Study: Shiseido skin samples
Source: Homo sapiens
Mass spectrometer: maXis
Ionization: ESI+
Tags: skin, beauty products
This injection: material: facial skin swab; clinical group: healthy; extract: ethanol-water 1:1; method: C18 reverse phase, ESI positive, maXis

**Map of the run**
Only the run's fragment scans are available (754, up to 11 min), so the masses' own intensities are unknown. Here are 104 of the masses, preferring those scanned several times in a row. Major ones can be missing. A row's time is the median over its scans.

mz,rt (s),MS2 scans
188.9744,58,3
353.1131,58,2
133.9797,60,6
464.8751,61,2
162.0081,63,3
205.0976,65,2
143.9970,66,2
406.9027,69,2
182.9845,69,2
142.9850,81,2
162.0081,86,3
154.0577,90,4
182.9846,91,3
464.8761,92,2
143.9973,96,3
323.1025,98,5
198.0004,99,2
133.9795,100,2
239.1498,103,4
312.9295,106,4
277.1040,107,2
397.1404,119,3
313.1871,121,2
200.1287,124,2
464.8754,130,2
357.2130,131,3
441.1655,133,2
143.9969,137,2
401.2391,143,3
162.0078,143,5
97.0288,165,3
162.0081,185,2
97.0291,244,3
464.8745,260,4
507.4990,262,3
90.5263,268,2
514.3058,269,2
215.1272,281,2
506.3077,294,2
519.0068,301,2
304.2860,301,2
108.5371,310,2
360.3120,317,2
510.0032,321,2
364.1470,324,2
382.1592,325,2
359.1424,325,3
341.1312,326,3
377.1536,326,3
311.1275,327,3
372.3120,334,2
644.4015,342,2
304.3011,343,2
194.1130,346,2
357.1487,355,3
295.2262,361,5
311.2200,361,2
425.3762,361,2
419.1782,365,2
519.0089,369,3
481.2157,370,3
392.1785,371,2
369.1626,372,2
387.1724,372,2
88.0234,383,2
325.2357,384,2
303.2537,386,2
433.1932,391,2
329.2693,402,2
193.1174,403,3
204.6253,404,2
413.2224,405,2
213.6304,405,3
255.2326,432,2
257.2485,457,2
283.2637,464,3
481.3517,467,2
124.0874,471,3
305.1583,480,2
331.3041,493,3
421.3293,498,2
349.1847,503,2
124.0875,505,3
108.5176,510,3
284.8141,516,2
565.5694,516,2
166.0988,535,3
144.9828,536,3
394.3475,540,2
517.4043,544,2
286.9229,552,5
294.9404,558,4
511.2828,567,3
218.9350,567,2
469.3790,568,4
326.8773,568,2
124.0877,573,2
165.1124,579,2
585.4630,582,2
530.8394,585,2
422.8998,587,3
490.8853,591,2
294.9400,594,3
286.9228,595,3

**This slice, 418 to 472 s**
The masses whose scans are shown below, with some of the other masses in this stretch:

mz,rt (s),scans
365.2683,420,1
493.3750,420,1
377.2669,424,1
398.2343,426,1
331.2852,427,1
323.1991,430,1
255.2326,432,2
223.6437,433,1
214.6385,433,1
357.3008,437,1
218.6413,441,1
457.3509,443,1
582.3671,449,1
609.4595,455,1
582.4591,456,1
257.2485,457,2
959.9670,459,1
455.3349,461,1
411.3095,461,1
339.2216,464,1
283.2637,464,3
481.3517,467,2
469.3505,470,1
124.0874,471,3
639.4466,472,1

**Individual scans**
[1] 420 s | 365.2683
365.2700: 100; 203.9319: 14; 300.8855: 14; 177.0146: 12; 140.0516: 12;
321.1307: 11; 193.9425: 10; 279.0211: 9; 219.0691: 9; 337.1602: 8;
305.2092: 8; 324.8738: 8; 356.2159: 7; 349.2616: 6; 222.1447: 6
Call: Composition C20H38NaO4+; not identified further. Another ion of the same compound would help confirm this.

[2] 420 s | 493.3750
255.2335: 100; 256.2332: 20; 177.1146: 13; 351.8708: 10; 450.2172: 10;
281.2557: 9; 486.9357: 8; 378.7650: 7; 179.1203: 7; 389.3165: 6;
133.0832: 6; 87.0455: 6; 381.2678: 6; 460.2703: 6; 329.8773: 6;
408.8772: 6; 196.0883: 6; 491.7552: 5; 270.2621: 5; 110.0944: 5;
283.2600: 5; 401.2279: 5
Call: [M+H]+ of C26H52O8; a weak lead is CCCCCCCCCCCCCC(=O)OCCOCCOCCOCCOCCOCCO or something close to it. (p = 0.59). Likely class: Fatty Acyls. A better scan would help confirm this.
Peak assignments: 87.0455 C4H7O2+ | 255.2335 C16H31O2+

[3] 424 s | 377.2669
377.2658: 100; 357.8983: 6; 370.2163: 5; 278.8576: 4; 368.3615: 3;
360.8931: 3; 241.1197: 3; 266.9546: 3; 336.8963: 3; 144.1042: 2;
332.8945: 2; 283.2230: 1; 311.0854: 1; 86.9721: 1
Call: Ion formula probably C21H38NaO4+. Another ion of the same compound would help confirm this.

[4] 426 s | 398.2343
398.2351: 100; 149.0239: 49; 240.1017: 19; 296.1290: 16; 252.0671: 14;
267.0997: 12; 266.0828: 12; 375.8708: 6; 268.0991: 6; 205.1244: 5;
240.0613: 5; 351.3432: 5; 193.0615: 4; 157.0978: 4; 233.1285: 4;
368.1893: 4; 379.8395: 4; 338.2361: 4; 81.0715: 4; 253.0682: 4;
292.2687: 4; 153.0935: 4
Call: Tentatively Diethylamino hydroxybenzoyl hexyl benzoate, CCCCCCOC(=O)c1ccccc1C(=O)c1ccc(N(CC)CC)cc1O (C24H31NO4, [M+H]+). (p = 0.59). Likely class: Benzene and substituted derivatives.
Peak assignments: 81.0715 C6H9+ | 149.0239 C8H5O3+ | 205.1244 C13H17O2+ | 240.1017 C15H14NO2+ | 267.0997 C17H15O3+ | 268.0991 C16H14NO3+ | 296.1290 C18H18NO3+ | 368.1893 C22H26NO4+ | 398.2351 precursor
Chance of each structure for C24H31NO4 [M+H]+: Diethylamino hydroxybenzoyl hexyl benzoate, CCCCCCOC(=O)c1ccccc1C(=O)c1ccc(N(CC)CC)cc1O: 59% | 2-[4-[ethyl(octyl)amino]-2-hydroxybenzoyl]benzoic acid, CCCCCCCCN(CC)c1ccc(C(=O)c2ccccc2C(=O)O)c(O)c1: 7% | CCN(CC)c1ccc(C(=O)c2ccccc2C(=O)OCC(C)(C)CC)c(O)c1: 4% | hexan-2-yl 2-[4-(diethylamino)-2-hydroxybenzoyl]benzoate, CCCCC(C)OC(=O)c1ccccc1C(=O)c1ccc(N(CC)CC)cc1O: 4% | 2-[4-(dipentylamino)-2-hydroxybenzoyl]benzoic acid, CCCCCN(CCCCC)c1ccc(C(=O)c2ccccc2C(=O)O)c(O)c1: 3% | not listed: 23%

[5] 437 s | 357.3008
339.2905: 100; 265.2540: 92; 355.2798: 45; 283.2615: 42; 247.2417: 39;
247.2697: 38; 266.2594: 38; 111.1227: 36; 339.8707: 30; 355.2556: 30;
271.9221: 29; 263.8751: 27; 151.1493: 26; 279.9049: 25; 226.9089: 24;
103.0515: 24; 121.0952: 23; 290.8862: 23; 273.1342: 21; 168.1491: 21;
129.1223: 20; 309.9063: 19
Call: A weak lead: MG 18:1, C21H40O4, [M+H]+. Much of the strong signal is not assigned to this ion.

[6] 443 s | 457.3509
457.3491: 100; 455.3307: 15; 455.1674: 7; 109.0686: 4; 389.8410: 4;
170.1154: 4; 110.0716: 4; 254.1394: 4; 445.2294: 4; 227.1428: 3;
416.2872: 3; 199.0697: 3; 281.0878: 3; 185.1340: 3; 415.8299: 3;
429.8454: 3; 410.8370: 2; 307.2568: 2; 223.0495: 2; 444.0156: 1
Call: Ion formula probably C26H49O6+. A better scan would help confirm this.

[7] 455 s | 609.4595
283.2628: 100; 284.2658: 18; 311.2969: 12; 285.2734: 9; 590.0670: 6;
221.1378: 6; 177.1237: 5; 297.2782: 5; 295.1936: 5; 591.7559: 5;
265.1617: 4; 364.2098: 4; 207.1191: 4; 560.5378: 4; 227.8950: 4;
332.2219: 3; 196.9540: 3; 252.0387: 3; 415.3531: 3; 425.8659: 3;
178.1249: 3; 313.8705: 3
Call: Ion formula probably C32H65O10+. (p = 0.52).
Peak assignments: 221.1378 C10H21O5+ | 283.2628 C18H35O2+ | 295.1936 C17H27O4+ | 297.2782 C19H37O2+ | 311.2969 C20H39O2+
Chance of each structure for C32H64O10 [M+H]+: CCCCCCCCCCCCCCCC(=O)OCCOCCOCCOCCOCCOCCOCCOCCO: 14% | not listed: 86%

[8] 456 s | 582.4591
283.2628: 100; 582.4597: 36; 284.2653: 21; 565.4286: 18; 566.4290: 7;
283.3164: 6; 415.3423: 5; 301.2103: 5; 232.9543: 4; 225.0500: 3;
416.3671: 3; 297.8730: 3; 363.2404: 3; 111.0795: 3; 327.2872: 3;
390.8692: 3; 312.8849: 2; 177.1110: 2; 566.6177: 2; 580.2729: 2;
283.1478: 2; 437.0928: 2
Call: Likely CCCCCCCCCCCCCCCC(=O)OCCOCCOCCOCCOCCOCCOCCO or a close isomer (C30H60O9, [M+NH4]+). (p = 0.71). Likely class: Fatty Acyls.
Peak assignments: 283.2628 C18H35O2+ | 565.4286 C30H61O9+ | 566.4290 C29H60NO9+ | 582.4597 precursor

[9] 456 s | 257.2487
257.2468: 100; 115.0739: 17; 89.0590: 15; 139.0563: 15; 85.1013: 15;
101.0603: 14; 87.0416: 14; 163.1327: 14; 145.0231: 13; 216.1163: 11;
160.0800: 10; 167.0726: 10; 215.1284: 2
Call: Ion formula probably C16H33O2+. A better scan would help confirm this.

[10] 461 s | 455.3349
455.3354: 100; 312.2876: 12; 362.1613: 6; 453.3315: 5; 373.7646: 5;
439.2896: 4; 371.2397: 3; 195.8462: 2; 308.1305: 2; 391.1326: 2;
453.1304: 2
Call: Composition C24H48NaO6+; not identified further. Another ion of the same compound would help confirm this.

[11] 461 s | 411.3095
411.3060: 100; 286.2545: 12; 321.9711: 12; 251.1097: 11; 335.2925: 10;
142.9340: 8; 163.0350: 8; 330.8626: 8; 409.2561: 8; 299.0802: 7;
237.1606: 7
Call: Ion formula probably C24H43O5+. A better scan would help confirm this.

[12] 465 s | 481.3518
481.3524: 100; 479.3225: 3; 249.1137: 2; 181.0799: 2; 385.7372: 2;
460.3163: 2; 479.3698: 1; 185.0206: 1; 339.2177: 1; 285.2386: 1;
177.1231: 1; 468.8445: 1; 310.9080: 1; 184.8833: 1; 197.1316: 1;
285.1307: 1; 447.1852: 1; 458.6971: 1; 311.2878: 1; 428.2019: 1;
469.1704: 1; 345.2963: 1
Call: Composition C26H50NaO6+; not identified further. Another ion of the same compound would help confirm this.

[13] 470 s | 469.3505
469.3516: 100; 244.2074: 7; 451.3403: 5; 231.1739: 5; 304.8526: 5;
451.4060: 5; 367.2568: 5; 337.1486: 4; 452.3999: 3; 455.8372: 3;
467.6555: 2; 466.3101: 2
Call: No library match. Formula: undetermined. Precursor loses H2O to 451.3403.

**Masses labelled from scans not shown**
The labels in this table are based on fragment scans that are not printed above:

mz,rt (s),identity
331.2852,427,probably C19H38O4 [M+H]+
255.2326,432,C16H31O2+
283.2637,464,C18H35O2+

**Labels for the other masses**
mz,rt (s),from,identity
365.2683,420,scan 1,probably C20H38NaO4+
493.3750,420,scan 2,"tentatively CCCCCCCCCCCCCC(=O)OCCOCCOCCOCCOCCOCCO or an isomer, C26H52O8 [M+H]+, usually a lab contaminant"
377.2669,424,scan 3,tentatively C21H38NaO4+
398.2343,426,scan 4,"tentatively Diethylamino hydroxybenzoyl hexyl benzoate, C24H31NO4 [M+H]+"
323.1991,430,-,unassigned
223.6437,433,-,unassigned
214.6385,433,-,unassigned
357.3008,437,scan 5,"tentatively MG 18:1, C21H40O4 [M+H]+ (the spectrum may be mixed)"
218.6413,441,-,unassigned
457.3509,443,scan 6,tentatively C26H49O6+
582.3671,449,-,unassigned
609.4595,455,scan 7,tentatively C32H65O10+
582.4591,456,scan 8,"likely CCCCCCCCCCCCCCCC(=O)OCCOCCOCCOCCOCCOCCOCCO or an isomer, C30H60O9 [M+NH4]+, usually a lab contaminant"
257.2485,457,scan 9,tentatively C16H33O2+
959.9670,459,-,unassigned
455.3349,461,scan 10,probably C24H48NaO6+
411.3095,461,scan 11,tentatively C24H43O5+
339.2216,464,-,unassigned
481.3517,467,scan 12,probably C26H50NaO6+
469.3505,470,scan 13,unassigned
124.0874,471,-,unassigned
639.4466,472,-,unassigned